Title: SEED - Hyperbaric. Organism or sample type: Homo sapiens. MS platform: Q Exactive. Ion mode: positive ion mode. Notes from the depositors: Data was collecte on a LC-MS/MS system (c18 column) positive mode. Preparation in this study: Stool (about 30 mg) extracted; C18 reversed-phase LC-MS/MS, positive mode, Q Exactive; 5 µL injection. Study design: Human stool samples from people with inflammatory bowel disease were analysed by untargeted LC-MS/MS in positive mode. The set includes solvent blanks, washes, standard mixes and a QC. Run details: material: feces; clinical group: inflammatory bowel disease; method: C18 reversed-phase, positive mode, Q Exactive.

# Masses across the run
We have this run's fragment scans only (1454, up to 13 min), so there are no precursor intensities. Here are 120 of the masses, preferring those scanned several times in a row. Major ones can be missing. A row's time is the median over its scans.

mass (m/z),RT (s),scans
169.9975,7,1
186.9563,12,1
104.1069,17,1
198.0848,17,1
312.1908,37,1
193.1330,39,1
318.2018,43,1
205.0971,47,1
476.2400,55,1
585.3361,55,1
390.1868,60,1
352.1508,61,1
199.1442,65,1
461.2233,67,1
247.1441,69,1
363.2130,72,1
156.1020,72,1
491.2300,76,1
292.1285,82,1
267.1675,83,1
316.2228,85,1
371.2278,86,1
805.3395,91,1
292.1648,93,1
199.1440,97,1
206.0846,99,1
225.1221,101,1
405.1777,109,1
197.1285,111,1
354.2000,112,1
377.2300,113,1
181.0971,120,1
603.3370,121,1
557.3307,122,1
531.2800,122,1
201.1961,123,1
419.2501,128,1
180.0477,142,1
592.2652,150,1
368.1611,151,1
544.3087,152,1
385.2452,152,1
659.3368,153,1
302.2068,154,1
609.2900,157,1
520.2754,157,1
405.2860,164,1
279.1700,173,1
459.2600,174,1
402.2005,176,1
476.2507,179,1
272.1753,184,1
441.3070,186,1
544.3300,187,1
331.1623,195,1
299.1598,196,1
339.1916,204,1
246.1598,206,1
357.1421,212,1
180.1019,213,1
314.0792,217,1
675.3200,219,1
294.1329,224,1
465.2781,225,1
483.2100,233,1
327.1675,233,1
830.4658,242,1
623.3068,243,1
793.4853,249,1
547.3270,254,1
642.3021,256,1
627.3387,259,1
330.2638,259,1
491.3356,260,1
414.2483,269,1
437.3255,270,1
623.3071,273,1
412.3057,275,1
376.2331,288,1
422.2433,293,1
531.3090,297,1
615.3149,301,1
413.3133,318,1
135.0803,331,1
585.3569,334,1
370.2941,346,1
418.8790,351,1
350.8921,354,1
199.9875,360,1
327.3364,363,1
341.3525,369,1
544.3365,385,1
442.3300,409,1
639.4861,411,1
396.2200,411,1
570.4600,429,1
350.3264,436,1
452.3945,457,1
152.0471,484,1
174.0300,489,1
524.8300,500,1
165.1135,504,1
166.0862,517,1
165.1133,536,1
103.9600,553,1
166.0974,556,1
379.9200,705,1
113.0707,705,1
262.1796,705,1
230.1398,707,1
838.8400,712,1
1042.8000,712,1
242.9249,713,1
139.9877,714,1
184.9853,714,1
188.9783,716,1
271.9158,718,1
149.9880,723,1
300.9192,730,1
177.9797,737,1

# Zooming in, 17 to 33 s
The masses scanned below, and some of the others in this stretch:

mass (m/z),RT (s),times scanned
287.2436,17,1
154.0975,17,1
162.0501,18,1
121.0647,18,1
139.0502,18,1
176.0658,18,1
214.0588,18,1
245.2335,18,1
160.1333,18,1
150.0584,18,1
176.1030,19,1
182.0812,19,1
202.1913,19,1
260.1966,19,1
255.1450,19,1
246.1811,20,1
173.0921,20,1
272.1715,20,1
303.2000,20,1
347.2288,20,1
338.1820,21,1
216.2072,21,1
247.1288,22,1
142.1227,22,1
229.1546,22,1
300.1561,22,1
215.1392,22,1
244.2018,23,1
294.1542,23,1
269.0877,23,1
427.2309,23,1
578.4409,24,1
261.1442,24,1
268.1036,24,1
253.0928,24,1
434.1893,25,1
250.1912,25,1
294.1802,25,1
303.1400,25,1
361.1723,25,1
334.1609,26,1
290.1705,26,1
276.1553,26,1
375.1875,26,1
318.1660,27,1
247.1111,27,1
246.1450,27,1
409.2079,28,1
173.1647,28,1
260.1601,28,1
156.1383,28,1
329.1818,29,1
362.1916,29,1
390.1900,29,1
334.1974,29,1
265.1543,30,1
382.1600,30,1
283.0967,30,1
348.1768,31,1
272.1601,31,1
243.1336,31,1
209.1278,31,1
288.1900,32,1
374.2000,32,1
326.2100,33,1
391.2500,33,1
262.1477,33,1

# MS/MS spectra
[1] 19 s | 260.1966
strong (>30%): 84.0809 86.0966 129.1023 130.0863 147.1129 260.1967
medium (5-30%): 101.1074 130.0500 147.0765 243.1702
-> Tentatively H-Lys-Leu-OH, CC(C)CC(NC(=O)C(N)CCCCN)C(=O)O or a related isomer (C12H25N3O3, [M+H]+). Likely class: Carboxylic acids and derivatives.
Peak assignments: 84.0809 C5H10N+ (loss of C7H16N2O3); 86.0966 C5H12N+ (loss of C7H14N2O3); 101.1074 C5H13N2+ (loss of C7H13NO3); 129.1023 C6H13N2O+ (loss of C6H13NO2); 130.0500 C5H8NO3+ (loss of C7H18N2); 130.0863 C6H12NO2+ (loss of C6H14N2O); 147.0765 C5H11N2O3+ (loss of C7H15N); 147.1129 C6H15N2O2+ (loss of C6H11NO); 243.1702 C12H23N2O3+ (loss of NH3); 260.1967 C12H26N3O3+ (precursor)

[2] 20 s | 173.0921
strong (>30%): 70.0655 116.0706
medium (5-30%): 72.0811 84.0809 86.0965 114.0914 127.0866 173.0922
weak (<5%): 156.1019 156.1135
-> Likely Glycyl-L-proline, NCC(=O)N1CCCC1C(=O)O or a close isomer (C7H12N2O3, [M+H]+). Likely class: Carboxylic acids and derivatives.
Peak assignments: 70.0655 C4H8N+ (loss of C3H5NO3); 72.0811 C4H10N+ (loss of C3H3NO3); 84.0809 C5H10N+ (loss of C2H3NO3); 86.0965 C5H12N+ (loss of C2HNO3); 114.0914 C6H12NO+ (loss of CHNO2); 116.0706 C5H10NO2+ (loss of C2H3NO); 127.0866 C6H11N2O+ (loss of CH2O2); 173.0922 C7H13N2O3+ (precursor)

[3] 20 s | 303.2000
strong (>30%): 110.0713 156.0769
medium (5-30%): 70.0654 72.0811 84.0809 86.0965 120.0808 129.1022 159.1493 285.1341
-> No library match. No formula scored well. Low-mass fragments fit 159.1493 C8H19N2O+, 86.0965 C5H12N+, 84.0809 C5H10N+, 72.0811 C4H10N+, 70.0654 C4H8N+.

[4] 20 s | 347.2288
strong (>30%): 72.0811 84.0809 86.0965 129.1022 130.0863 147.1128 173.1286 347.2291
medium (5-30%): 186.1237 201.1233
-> C15H31N4O5+; most likely C15H30N4O5 as [M+H]+. No structure assigned. Likely class: Polypeptides.
Peak assignments: 72.0811 C4H10N+; 84.0809 C5H10N+; 86.0965 C5H12N+; 129.1022 C6H13N2O+; 130.0863 C6H12NO2+; 147.1128 C6H15N2O2+; 173.1286 C8H17N2O2+ (loss of C7H14N2O3); 186.1237 C8H16N3O2+ (loss of C7H15NO3); 201.1233 C9H17N2O3+ (loss of C6H14N2O2); 347.2291 C15H31N4O5+ (precursor)
Candidates for C15H30N4O5 [M+H]+, with the chance of each: isoleucylseryllysine, CCC(C)C(N)C(=O)NC(CO)C(=O)NC(CCCCN)C(=O)O (0.13); Leu-Ser-Lys, CC(C)CC(N)C(=O)NC(CO)C(=O)NC(CCCCN)C(=O)O (0.09); serylisoleucyllysine, CCC(C)C(NC(=O)C(N)CO)C(=O)NC(CCCCN)C(=O)O (0.06); serylleucyllysine, CC(C)CC(NC(=O)C(N)CO)C(=O)NC(CCCCN)C(=O)O (0.05); none of these (0.67)

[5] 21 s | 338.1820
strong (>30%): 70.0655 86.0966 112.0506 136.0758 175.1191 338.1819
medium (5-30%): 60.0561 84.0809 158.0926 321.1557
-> Tentatively Kyotorphin, N=C(N)NCCCC(NC(=O)C(N)Cc1ccc(O)cc1)C(=O)O or a related isomer (C15H23N5O4, [M+H]+). Likely class: Carboxylic acids and derivatives.
Peak assignments: 70.0655 C4H8N+; 84.0809 C5H10N+; 86.0966 C5H12N+; 112.0506 C4H6N3O+; 136.0758 C8H10NO+; 158.0926 C6H12N3O2+ (loss of C9H12N2O2); 175.1191 C6H15N4O2+ (loss of C9H9NO2); 321.1557 C15H21N4O4+ (loss of NH3); 338.1819 C15H24N5O4+ (precursor)
Candidates for C15H23N5O4 [M+H]+, with the chance of each: Kyotorphin, N=C(N)NCCCC(NC(=O)C(N)Cc1ccc(O)cc1)C(=O)O (0.38); Arginyltyrosine, N=C(N)NCCCC(N)C(=O)NC(Cc1ccc(O)cc1)C(=O)O (0.35); none of these (0.27)

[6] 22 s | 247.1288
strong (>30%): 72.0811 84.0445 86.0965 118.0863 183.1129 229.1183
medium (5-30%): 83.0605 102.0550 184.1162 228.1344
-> Tentatively H-glu-val-oh, CC(C)C(NC(=O)C(N)CCC(=O)O)C(=O)O or a related isomer (C10H18N2O5, [M+H]+). Likely class: Carboxylic acids and derivatives.
Peak assignments: 72.0811 C4H10N+ (loss of C6H9NO5); 83.0605 C4H7N2+ (loss of C6H12O5); 84.0445 C4H6NO+ (loss of C6H13NO4); 86.0965 C5H12N+ (loss of C5H7NO5); 102.0550 C4H8NO2+ (loss of C6H11NO3); 118.0863 C5H12NO2+ (loss of C5H7NO3); 183.1129 C9H15N2O2+ (loss of CH2O2 + H2O); 229.1183 C10H17N2O4+ (loss of H2O)

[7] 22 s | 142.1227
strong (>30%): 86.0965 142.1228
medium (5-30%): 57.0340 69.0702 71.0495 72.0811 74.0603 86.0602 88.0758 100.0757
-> C8H16NO+; most likely C8H15NO as [M+H]+. No structure assigned.
Peak assignments: 57.0340 C3H5O+ (loss of C5H11N); 69.0702 C5H9+ (loss of C3H7NO); 71.0495 C4H7O+ (loss of C4H9N); 72.0811 C4H10N+ (loss of C4H6O); 74.0603 C3H8NO+ (loss of C5H8); 86.0602 C4H8NO+ (loss of C4H8); 86.0965 C5H12N+ (loss of C3H4O); 88.0758 C4H10NO+ (loss of C4H6); 100.0757 C5H10NO+ (loss of C3H6); 142.1228 C8H16NO+ (precursor)

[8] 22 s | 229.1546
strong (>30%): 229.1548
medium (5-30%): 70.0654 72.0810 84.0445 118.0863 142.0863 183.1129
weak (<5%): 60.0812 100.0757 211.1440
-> [M]+ of C11H21N2O3, probably Tmap, CC(C(=O)N1CCCC1C(=O)[O-])[N+](C)(C)C. Likely class: Carboxylic acids and derivatives.
Peak assignments: 60.0812 C3H10N+ protonated trimethylamine; 70.0654 C4H8N+ pyrrolinium (proline/pyrrolidine immonium); 72.0810 C4H10N+ (loss of C7H11NO3); 84.0445 C4H6NO+ (loss of C7H15NO2); 100.0757 C5H10NO+ (loss of C6H11NO2); 118.0863 C5H12NO2+ (loss of C6H9NO); 142.0863 C7H12NO2+ (loss of C4H9NO); 183.1129 C9H15N2O2+ (loss of C2H6O); 211.1440 C11H19N2O2+ (loss of H2O); 229.1548 C11H21N2O3+ (precursor)
Candidates for C11H20N2O3 [M]+, with the chance of each: Tmap, CC(C(=O)N1CCCC1C(=O)[O-])[N+](C)(C)C (0.70); none of these (0.30)

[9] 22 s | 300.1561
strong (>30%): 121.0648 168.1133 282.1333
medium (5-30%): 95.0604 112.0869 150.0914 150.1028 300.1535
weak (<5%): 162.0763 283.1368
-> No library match. No formula scored well. Neutral losses: C5H8O4 to 168.1133. Low-mass fragments fit 168.1133 C8H14N3O+, 150.1028 C8H12N3+, 150.0914 C9H12NO+, 121.0648 C8H9O+, 112.0869 C5H10N3+, 95.0604 C5H7N2+.

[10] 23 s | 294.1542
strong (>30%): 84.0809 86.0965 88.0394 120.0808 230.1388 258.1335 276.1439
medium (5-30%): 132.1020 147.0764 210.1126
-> C12H24NO7+; most likely C12H23NO7 as [M+H]+. No structure assigned. Likely class: Carboxylic acids and derivatives.
Peak assignments: 84.0809 C5H10N+; 86.0965 C5H12N+; 88.0394 C3H6NO2+; 120.0808 C8H10N+; 132.1020 C6H14NO2+ (loss of C6H10O5); 210.1126 C11H16NO3+; 230.1388 C11H20NO4+ (loss of CH2O2 + H2O); 258.1335 C12H20NO5+ (loss of 2 H2O); 276.1439 C12H22NO6+ (loss of H2O)
Candidates for C12H23NO7 [M+H]+, with the chance of each: CC(C)CC(NC(C=O)C(O)C(O)C(O)CO)C(=O)O (0.07); CC(C)CC(NCC(=O)C(O)C(O)C(O)CO)C(=O)O (0.06); none of these (0.87)

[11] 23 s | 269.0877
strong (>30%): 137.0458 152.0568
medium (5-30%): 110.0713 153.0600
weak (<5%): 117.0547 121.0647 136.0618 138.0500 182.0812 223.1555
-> [M+H]+ of C10H12N4O5, probably Inosine, O=c1nc[nH]c2c1ncn2C1OC(CO)C(O)C1O. Likely class: Purine nucleosides.
Peak assignments: 110.0713 C5H8N3+ (loss of C5H5NO5); 137.0458 C5H5N4O+ (piece *n1cnc2c(=O)nc[nH]c21)
Candidates for C10H12N4O5 [M+H]+, with the chance of each: Inosine, O=c1nc[nH]c2c1ncn2C1OC(CO)C(O)C1O (0.70); Allopurinol riboside, OCC1OC(n2ncc3c(O)ncnc32)C(O)C1O (0.04); none of these (0.26)

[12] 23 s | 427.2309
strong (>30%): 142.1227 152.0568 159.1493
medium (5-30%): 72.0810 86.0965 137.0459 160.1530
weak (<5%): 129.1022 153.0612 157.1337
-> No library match. No formula scored well. Low-mass fragments fit 159.1493 C8H19N2O+, 142.1227 C8H16NO+, 137.0459 C5H5N4O+, 86.0965 C5H12N+, 72.0810 C4H10N+.

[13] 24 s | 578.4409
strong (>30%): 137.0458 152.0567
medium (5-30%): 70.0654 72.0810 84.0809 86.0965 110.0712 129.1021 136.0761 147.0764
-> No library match. No formula scored well. Low-mass fragments fit 147.0764 C5H11N2O3+, 137.0458 C5H5N4O+, 136.0761 C8H10NO+, 129.1021 C6H13N2O+, 110.0712 C5H8N3+, 86.0965 C5H12N+, 84.0809 C5H10N+, 72.0810 C4H10N+, 70.0654 C4H8N+.

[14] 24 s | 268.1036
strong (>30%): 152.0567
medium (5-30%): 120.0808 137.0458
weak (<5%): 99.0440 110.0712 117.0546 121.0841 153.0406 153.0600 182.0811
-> C10H14N5O4+; most likely C10H13N5O4 as [M+H]+. No structure assigned. Likely class: Purine nucleosides.
Peak assignments: 120.0808 C8H10N+ (loss of C2H4N4O4); 137.0458 C5H5N4O+ (loss of C5H9NO3); 152.0567 C5H6N5O+ (loss of C5H8O3)
Candidates for C10H13N5O4 [M+H]+, with the chance of each: 2'-Deoxyguanosine, N=c1nc(O)c2ncn(C3CC(O)C(CO)O3)c2[nH]1 (0.35); none of these (0.65)

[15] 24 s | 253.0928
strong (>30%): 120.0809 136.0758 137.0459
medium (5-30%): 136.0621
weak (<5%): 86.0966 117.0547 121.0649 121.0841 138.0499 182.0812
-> [M+H]+ of C10H12N4O4, probably Deoxyinosine, O=c1[nH]cnc2c1ncn2C1CC(O)C(CO)O1. Likely class: Purine nucleosides.
Peak assignments: 120.0809 C8H10N+ (loss of C2H3N3O4); 136.0758 C8H10NO+ (loss of C2H3N3O3); 137.0459 C5H5N4O+ (piece *n1cnc2c(=O)[nH]cnc21)
Candidates for C10H12N4O4 [M+H]+, with the chance of each: Deoxyinosine, O=c1[nH]cnc2c1ncn2C1CC(O)C(CO)O1 (0.74); none of these (0.26)

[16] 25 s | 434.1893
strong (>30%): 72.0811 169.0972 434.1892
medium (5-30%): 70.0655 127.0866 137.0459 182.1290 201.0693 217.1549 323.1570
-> C17H32N5O4S2+; most likely C17H31N5O4S2 as [M+H]+. No structure assigned. Likely class: Carboxylic acids and derivatives.
Peak assignments: 70.0655 C4H8N+; 72.0811 C4H10N+; 127.0866 C6H11N2O+; 169.0972 C8H13N2O2+; 182.1290 C9H16N3O+; 217.1549 C10H21N2O3+; 323.1570 C12H27N4O2S2+ (loss of C5H5NO2); 434.1892 C17H32N5O4S2+ (precursor)

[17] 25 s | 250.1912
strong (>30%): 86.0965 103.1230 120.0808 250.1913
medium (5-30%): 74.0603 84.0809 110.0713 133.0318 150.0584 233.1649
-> C14H24N3O+; most likely C14H23N3O as [M+H]+. No structure assigned. Likely class: Carboxylic acids and derivatives.
Peak assignments: 74.0603 C3H8NO+ (loss of C11H16N2); 84.0809 C5H10N+ (loss of C9H14N2O); 86.0965 C5H12N+ (loss of C9H12N2O); 103.1230 C5H15N2+ (loss of C9H9NO); 110.0713 C5H8N3+ (loss of C9H16O); 120.0808 C8H10N+ (loss of C6H14N2O); 233.1649 C14H21N2O+ (loss of NH3); 250.1913 C14H24N3O+ (precursor)
Candidates for C14H23N3O [M+H]+, with the chance of each: 2-amino-N-(5-aminopentyl)-3-phenylpropanamide, NCCCCCNC(=O)C(N)Cc1ccccc1 (in silico) (0.22); none of these (0.78)

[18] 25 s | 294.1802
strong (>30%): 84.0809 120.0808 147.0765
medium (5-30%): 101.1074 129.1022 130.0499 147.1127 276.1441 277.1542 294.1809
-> Composition C15H24N3O3+; not identified further. Likely class: Carboxylic acids and derivatives.
Peak assignments: 84.0809 C5H10N+; 101.1074 C5H13N2+ (loss of C10H11NO3); 120.0808 C8H10N+ (loss of C7H14N2O3); 129.1022 C6H13N2O+ (loss of C9H11NO2); 130.0499 C5H8NO3+ (loss of C10H16N2); 147.0765 C5H11N2O3+ (loss of C10H13N); 147.1127 C6H15N2O2+ (loss of C9H9NO); 277.1542 C15H21N2O3+ (loss of NH3); 294.1809 C15H24N3O3+ (precursor)

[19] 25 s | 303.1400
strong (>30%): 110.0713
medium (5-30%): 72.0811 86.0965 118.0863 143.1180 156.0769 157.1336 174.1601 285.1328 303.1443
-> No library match. Formula candidates: C10H19N6O5+ 0.37. Low-mass fragments fit 156.0769 C6H10N3O2+, 110.0713 C5H8N3+, 86.0965 C5H12N+, 72.0811 C4H10N+.

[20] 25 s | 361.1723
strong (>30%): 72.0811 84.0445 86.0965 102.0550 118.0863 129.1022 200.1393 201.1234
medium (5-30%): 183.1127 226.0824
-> C14H25N4O7+; most likely C14H24N4O7 as [M+H]+. No structure assigned.
Peak assignments: 72.0811 C4H10N+; 84.0445 C4H6NO+; 86.0965 C5H12N+; 102.0550 C4H8NO2+; 118.0863 C5H12NO2+; 129.1022 C6H13N2O+; 183.1127 C9H15N2O2+ (loss of C5H10N2O5); 200.1393 C9H18N3O2+ (loss of C5H7NO5); 201.1234 C9H17N2O3+ (loss of C5H8N2O4); 226.0824 C9H12N3O4+ (loss of C5H13NO3)
Candidates for C14H24N4O7 [M+H]+, with the chance of each: Glu-Val-Asn, CC(C)C(NC(=O)C(N)CCC(=O)O)C(=O)NC(CC(N)=O)C(=O)O (0.09); Glu-Asn-Val, CC(C)C(NC(=O)C(CC(N)=O)NC(=O)C(N)CCC(=O)O)C(=O)O (0.03); none of these (0.88)

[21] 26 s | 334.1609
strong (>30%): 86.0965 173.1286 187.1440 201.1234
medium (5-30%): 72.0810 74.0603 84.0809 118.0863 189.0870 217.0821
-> C13H24N3O7+; most likely C13H23N3O7 as [M+H]+. No structure assigned. Likely class: Polypeptides.
Peak assignments: 72.0810 C4H10N+; 74.0603 C3H8NO+; 84.0809 C5H10N+; 86.0965 C5H12N+; 118.0863 C5H12NO2+; 173.1286 C8H17N2O2+ (loss of C5H7NO5); 187.1440 C9H19N2O2+ (loss of C4H5NO5); 189.0870 C7H13N2O4+ (loss of C6H11NO3); 201.1234 C9H17N2O3+ (loss of C4H7NO4); 217.0821 C8H13N2O5+ (loss of C5H11NO2)
Candidates for C13H23N3O7 [M+H]+, with the chance of each: Ser-Leu-Asp, CC(C)CC(NC(=O)C(N)CO)C(=O)NC(CC(=O)O)C(=O)O (0.11); Ser-Ile-Asp, CCC(C)C(NC(=O)C(N)CO)C(=O)NC(CC(=O)O)C(=O)O (0.03); none of these (0.86)

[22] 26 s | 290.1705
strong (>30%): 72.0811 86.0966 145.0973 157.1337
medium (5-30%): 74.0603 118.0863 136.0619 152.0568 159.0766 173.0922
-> C12H24N3O5+; most likely C12H23N3O5 as [M+H]+. No structure assigned.
Peak assignments: 72.0811 C4H10N+; 74.0603 C3H8NO+; 86.0966 C5H12N+; 118.0863 C5H12NO2+ (loss of C7H12N2O3); 145.0973 C6H13N2O2+ (loss of C6H11NO3); 157.1337 C8H17N2O+ (loss of C4H7NO4); 159.0766 C6H11N2O3+ (loss of C6H13NO2); 173.0922 C7H13N2O3+ (loss of C5H11NO2)
Candidates for C12H23N3O5 [M+H]+, with the chance of each: Leu-Ala-Ser, CC(C)CC(N)C(=O)NC(C)C(=O)NC(CO)C(=O)O (0.15); none of these (0.85)

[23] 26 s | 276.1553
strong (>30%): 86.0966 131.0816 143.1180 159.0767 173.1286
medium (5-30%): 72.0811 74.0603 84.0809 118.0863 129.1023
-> C11H22N3O5+; most likely C11H21N3O5 as [M+H]+. No structure assigned. Likely class: Polypeptides.
Peak assignments: 72.0811 C4H10N+; 74.0603 C3H8NO+; 84.0809 C5H10N+ (loss of C6H12N2O5); 86.0966 C5H12N+ (loss of C6H10N2O5); 118.0863 C5H12NO2+ (loss of C6H10N2O3); 129.1023 C6H13N2O+ (loss of C5H9NO4); 131.0816 C5H11N2O2+ (loss of C6H11NO3); 143.1180 C7H15N2O+ (loss of C4H7NO4); 159.0767 C6H11N2O3+ (loss of C5H11NO2); 173.1286 C8H17N2O2+ (loss of C3H5NO3)
Candidates for C11H21N3O5 [M+H]+, with the chance of each: Gly-Leu-Ser, CC(C)CC(NC(=O)CN)C(=O)NC(CO)C(=O)O (0.15); none of these (0.85)

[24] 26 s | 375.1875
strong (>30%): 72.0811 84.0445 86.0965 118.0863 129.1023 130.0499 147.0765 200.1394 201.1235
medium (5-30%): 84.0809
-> Tentatively Leu-Asp-Gln, CC(C)CC(N)C(=O)NC(CC(=O)O)C(=O)NC(CCC(N)=O)C(=O)O or a related isomer (C15H26N4O7, [M+H]+). Likely class: Polypeptides.
Peak assignments: 72.0811 C4H10N+; 84.0445 C4H6NO+; 84.0809 C5H10N+; 86.0965 C5H12N+; 118.0863 C5H12NO2+; 129.1023 C6H13N2O+; 130.0499 C5H8NO3+; 147.0765 C5H11N2O3+; 200.1394 C9H18N3O2+ (loss of C6H9NO5); 201.1235 C9H17N2O3+ (loss of C6H10N2O4)
Candidates for C15H26N4O7 [M+H]+, with the chance of each: Leu-Asp-Gln, CC(C)CC(N)C(=O)NC(CC(=O)O)C(=O)NC(CCC(N)=O)C(=O)O (0.16); none of these (0.84)

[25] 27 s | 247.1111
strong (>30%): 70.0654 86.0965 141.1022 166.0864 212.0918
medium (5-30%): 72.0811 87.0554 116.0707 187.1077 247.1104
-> Ion formula probably C10H19N2O3S+. Likely class: Carboxylic acids and derivatives.
Peak assignments: 70.0654 C4H8N+ (loss of C6H11NO3S); 72.0811 C4H10N+ (loss of C6H9NO3S); 86.0965 C5H12N+ (loss of C5H7NO3S); 87.0554 C3H7N2O+ (loss of C7H12O2S); 116.0707 C5H10NO2+ (loss of C5H9NOS); 141.1022 C7H13N2O+ (loss of C3H6O2S); 166.0864 C9H12NO2+; 187.1077 C8H15N2O3+ (loss of C2H4S); 247.1104 C10H19N2O3S+ (precursor)
Candidates for C10H18N2O3S [M+H]+, with the chance of each: Prolyl-Methionine, CSCCC(NC(=O)C1CCCN1)C(=O)O (0.22); none of these (0.78)

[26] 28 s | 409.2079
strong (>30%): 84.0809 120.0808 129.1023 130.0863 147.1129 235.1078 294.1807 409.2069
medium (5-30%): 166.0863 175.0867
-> Tentatively Asp-Phe-Lys, NCCCCC(NC(=O)C(Cc1ccccc1)NC(=O)C(N)CC(=O)O)C(=O)O or a related isomer (C19H28N4O6, [M+H]+). Likely class: Polypeptides.
Peak assignments: 84.0809 C5H10N+; 120.0808 C8H10N+; 129.1023 C6H13N2O+; 130.0863 C6H12NO2+; 147.1129 C6H15N2O2+; 166.0863 C9H12NO2+; 175.0867 C10H11N2O+; 235.1078 C12H15N2O3+ (loss of C7H14N2O3); 294.1807 C15H24N3O3+ (loss of C4H5NO3); 409.2069 C19H29N4O6+ (precursor)

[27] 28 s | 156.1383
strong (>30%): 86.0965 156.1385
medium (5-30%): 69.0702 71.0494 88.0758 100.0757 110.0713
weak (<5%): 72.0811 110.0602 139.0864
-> Composition C9H18NO+; not identified further.
Peak assignments: 69.0702 C5H9+ (loss of C4H9NO); 71.0494 C4H7O+ (loss of C5H11N); 72.0811 C4H10N+ (loss of C5H8O); 86.0965 C5H12N+ (loss of C4H6O); 88.0758 C4H10NO+ (loss of C5H8); 100.0757 C5H10NO+ (loss of C4H8); 156.1385 C9H18NO+ (precursor)
Candidates, with the chance of each: N-pent-4-enylbutanamide, C=CCCCNC(=O)CCC as [M+H]+ (0.31); N-(4-hydroxypentyl)butanamide, CCCC(=O)NCCCC(C)O as [M+H-H2O]+ (0.08); none of these (0.61)

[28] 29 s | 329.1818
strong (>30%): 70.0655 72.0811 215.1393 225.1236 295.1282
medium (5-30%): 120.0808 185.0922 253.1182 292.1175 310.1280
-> Tentatively Asn-Pro-Val, CC(C)C(NC(=O)C1CCCN1C(=O)C(N)CC(N)=O)C(=O)O or a related isomer (C14H24N4O5, [M+H]+).
Peak assignments: 70.0655 C4H8N+; 72.0811 C4H10N+; 120.0808 C8H10N+; 185.0922 C8H13N2O3+ (loss of C6H12N2O2); 215.1393 C10H19N2O3+ (loss of C4H6N2O2); 225.1236 C11H17N2O3+ (loss of C3H8N2O2); 253.1182 C12H17N2O4+ (loss of C2H8N2O)

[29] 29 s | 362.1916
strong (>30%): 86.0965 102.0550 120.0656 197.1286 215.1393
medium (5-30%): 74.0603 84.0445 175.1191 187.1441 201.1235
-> C15H28N3O7+; most likely C15H27N3O7 as [M+H]+. No structure assigned. Likely class: Polypeptides.
Peak assignments: 74.0603 C3H8NO+; 84.0445 C4H6NO+; 86.0965 C5H12N+; 102.0550 C4H8NO2+; 120.0656 C4H10NO3+; 187.1441 C9H19N2O2+ (loss of C6H9NO5); 197.1286 C10H17N2O2+ (loss of C5H11NO5); 201.1235 C9H17N2O3+ (loss of C6H11NO4); 215.1393 C10H19N2O3+ (loss of C5H9NO4)
Candidates for C15H27N3O7 [M+H]+, with the chance of each: Ile-Glu-Thr, CCC(C)C(N)C(=O)NC(CCC(=O)O)C(=O)NC(C(=O)O)C(C)O (0.24); Leu-Glu-Thr, CC(C)CC(N)C(=O)NC(CCC(=O)O)C(=O)NC(C(=O)O)C(C)O (0.05); none of these (0.71)

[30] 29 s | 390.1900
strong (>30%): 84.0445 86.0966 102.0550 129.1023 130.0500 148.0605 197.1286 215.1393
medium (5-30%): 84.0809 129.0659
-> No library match. No formula scored well. Low-mass fragments fit 148.0605 C5H10NO4+, 130.0500 C5H8NO3+, 129.1023 C6H13N2O+, 129.0659 C5H9N2O2+, 102.0550 C4H8NO2+, 86.0966 C5H12N+, 84.0809 C5H10N+, 84.0445 C4H6NO+.

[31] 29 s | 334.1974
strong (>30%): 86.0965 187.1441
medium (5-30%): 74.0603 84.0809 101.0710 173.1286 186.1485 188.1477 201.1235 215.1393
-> Tentatively Leu-Thr-Thr, CC(C)CC(N)C(=O)NC(C(=O)NC(C(=O)O)C(C)O)C(C)O or a related isomer (C14H27N3O6, [M+H]+).
Peak assignments: 74.0603 C3H8NO+; 84.0809 C5H10N+; 86.0965 C5H12N+; 101.0710 C4H9N2O+; 173.1286 C8H17N2O2+ (loss of C6H11NO4); 186.1485 C10H20NO2+ (loss of C4H8N2O4); 187.1441 C9H19N2O2+ (loss of C5H9NO4); 201.1235 C9H17N2O3+ (loss of C5H11NO3); 215.1393 C10H19N2O3+ (loss of C4H9NO3)
Candidates for C14H27N3O6 [M+H]+, with the chance of each: Leu-Thr-Thr, CC(C)CC(N)C(=O)NC(C(=O)NC(C(=O)O)C(C)O)C(C)O (0.28); Ile-Thr-Thr, CCC(C)C(N)C(=O)NC(C(=O)NC(C(=O)O)C(C)O)C(C)O (0.08); none of these (0.64)

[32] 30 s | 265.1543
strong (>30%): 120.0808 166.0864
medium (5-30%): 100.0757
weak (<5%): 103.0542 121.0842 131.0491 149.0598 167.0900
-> Tentatively 2-(5-aminopentanoylamino)-3-phenylpropanoic acid, NCCCCC(=O)NC(Cc1ccccc1)C(=O)O or a related isomer (C14H20N2O3, [M+H]+). Likely class: Carboxylic acids and derivatives.
Peak assignments: 100.0757 C5H10NO+ (loss of C9H11NO2); 120.0808 C8H10N+ (loss of C6H11NO3); 166.0864 C9H12NO2+ (loss of C5H9NO)
Candidates for C14H20N2O3 [M+H]+, with the chance of each: 2-(5-aminopentanoylamino)-3-phenylpropanoic acid, NCCCCC(=O)NC(Cc1ccccc1)C(=O)O (0.24); 2-(4-aminopentanoylamino)-3-phenylpropanoic acid, CC(N)CCC(=O)NC(Cc1ccccc1)C(=O)O (0.11); 2-[(4-amino-2-methylbutanoyl)amino]-3-phenylpropanoic acid, CC(CCN)C(=O)NC(Cc1ccccc1)C(=O)O (0.04); none of these (0.61)

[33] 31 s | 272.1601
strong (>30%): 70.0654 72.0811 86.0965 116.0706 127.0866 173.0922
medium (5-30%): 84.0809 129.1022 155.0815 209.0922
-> C12H22N3O4+; most likely C12H21N3O4 as [M+H]+. No structure assigned.
Peak assignments: 70.0654 C4H8N+; 72.0811 C4H10N+; 84.0809 C5H10N+ (loss of C7H12N2O4); 86.0965 C5H12N+ (loss of C7H10N2O4); 116.0706 C5H10NO2+ (loss of C7H12N2O2); 127.0866 C6H11N2O+ (loss of C6H11NO3); 129.1022 C6H13N2O+ (loss of C6H9NO3); 155.0815 C7H11N2O2+ (loss of C5H11NO2); 173.0922 C7H13N2O3+ (loss of C5H9NO); 209.0922 C10H13N2O3+
Candidates for C12H21N3O4 [M+H]+, with the chance of each: Val-Gly-Pro, CC(C)C(N)C(=O)NCC(=O)N1CCCC1C(=O)O (0.18); Gly-Val-Pro, CC(C)C(NC(=O)CN)C(=O)N1CCCC1C(=O)O (0.07); none of these (0.75)

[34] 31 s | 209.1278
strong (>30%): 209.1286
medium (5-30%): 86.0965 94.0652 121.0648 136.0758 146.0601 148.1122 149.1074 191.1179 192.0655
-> Ion formula probably C11H17N2O2+.
Peak assignments: 86.0965 C5H12N+ (loss of C6H5NO2); 94.0652 C6H8N+ (loss of C5H9NO2); 121.0648 C8H9O+ (loss of C3H8N2O); 136.0758 C8H10NO+ (loss of C3H7NO); 146.0601 C9H8NO+; 148.1122 C10H14N+ (loss of CH3NO2); 149.1074 C9H13N2+ (loss of C2H4O2); 191.1179 C11H15N2O+ (loss of H2O); 209.1286 C11H17N2O2+ (precursor)

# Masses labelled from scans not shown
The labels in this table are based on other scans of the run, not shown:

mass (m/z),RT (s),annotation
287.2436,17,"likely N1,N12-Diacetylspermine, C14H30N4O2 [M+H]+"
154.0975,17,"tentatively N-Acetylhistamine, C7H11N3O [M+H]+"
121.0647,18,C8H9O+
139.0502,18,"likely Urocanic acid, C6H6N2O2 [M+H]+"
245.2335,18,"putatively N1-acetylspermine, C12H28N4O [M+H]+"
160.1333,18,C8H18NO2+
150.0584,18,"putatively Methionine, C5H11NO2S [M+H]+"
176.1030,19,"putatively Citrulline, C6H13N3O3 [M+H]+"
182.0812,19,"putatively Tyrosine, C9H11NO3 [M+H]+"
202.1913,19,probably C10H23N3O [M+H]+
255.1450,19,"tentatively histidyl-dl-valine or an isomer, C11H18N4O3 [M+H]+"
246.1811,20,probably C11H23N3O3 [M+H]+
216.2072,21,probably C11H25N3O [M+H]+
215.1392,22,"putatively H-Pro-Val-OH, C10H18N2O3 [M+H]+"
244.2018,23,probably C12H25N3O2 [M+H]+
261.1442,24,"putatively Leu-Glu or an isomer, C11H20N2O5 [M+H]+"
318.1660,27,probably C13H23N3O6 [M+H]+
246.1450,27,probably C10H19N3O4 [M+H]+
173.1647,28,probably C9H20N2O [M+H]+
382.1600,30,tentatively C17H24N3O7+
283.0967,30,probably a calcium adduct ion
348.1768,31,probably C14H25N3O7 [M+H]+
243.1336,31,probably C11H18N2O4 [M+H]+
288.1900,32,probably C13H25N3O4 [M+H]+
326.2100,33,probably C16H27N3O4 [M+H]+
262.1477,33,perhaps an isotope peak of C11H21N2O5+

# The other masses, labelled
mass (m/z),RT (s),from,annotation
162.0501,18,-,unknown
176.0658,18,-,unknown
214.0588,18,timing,probably [M+K]+ of the molecule that gives 176.1030 (putatively Citrulline)
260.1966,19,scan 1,"tentatively H-Lys-Leu-OH or an isomer, C12H25N3O3 [M+H]+"
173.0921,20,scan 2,"likely Glycyl-L-proline or an isomer, C7H12N2O3 [M+H]+"
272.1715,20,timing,probably [M+NH4]+ of the molecule that gives 255.1450 (tentatively histidyl-dl-valine or an isomer)
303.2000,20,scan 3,unknown
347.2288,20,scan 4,probably C15H30N4O5 [M+H]+
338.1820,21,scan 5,"tentatively Kyotorphin or an isomer, C15H23N5O4 [M+H]+"
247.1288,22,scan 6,"tentatively H-glu-val-oh or an isomer, C10H18N2O5 [M+H]+"
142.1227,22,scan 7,probably C8H15NO [M+H]+
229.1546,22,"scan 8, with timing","likely Tmap, C11H21N2O3 [M]+, though it may just be [M+H-NH3]+ of the molecule that gives 246.1811 (C11H23N3O3)"
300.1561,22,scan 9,unknown
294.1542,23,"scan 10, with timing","probably C12H23NO7 [M+H]+, though it may just be [M+2Na-H]+ of the molecule that gives 250.1912 (C14H23N3O)"
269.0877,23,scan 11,"likely Inosine, C10H12N4O5 [M+H]+"
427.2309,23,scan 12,unknown
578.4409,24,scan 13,unknown
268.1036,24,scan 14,probably C10H13N5O4 [M+H]+
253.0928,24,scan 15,"likely Deoxyinosine, C10H12N4O4 [M+H]+"
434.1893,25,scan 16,probably C17H31N5O4S2 [M+H]+
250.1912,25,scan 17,probably C14H23N3O [M+H]+
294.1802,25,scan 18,C15H24N3O3+
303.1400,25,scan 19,unknown
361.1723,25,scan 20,probably C14H24N4O7 [M+H]+
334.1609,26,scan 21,probably C13H23N3O7 [M+H]+
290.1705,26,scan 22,probably C12H23N3O5 [M+H]+
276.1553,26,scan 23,probably C11H21N3O5 [M+H]+
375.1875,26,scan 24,"tentatively Leu-Asp-Gln or an isomer, C15H26N4O7 [M+H]+"
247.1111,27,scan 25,tentatively C10H19N2O3S+
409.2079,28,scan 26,"tentatively Asp-Phe-Lys or an isomer, C19H28N4O6 [M+H]+"
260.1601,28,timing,probably [M+NH4]+ of the molecule that gives 243.1336 (C11H18N2O4)
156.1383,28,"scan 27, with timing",probably [M+H-NH3]+ of the molecule that gives 173.1647 (C9H20N2O)
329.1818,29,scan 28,"tentatively Asn-Pro-Val or an isomer, C14H24N4O5 [M+H]+"
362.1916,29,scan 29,probably C15H27N3O7 [M+H]+
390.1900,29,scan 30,unknown
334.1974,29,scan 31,"tentatively Leu-Thr-Thr or an isomer, C14H27N3O6 [M+H]+"
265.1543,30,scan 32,"tentatively 2-(5-aminopentanoylamino)-3-phenylpropanoic acid or an isomer, C14H20N2O3 [M+H]+"
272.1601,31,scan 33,probably C12H21N3O4 [M+H]+
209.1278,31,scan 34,tentatively C11H17N2O2+
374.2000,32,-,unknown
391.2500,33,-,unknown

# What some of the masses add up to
- At 19 s, 2 masses probably come from one molecule, putatively Citrulline (C6H13N3O3): 176.1030 [M+H]+ and 214.0588 [M+K]+.
- At 19 s, 2 masses probably come from one molecule, tentatively histidyl-dl-valine or an isomer (C11H18N4O3): 255.1450 [M+H]+ and 272.1715 [M+NH4]+.
- At 28 s, 2 masses probably come from one molecule, C9H20N2O: 173.1647 [M+H]+ and 156.1383 [M+H-NH3]+.
- At 31 s, 2 masses probably come from one molecule, C11H18N2O4: 243.1336 [M+H]+ and 260.1601 [M+NH4]+.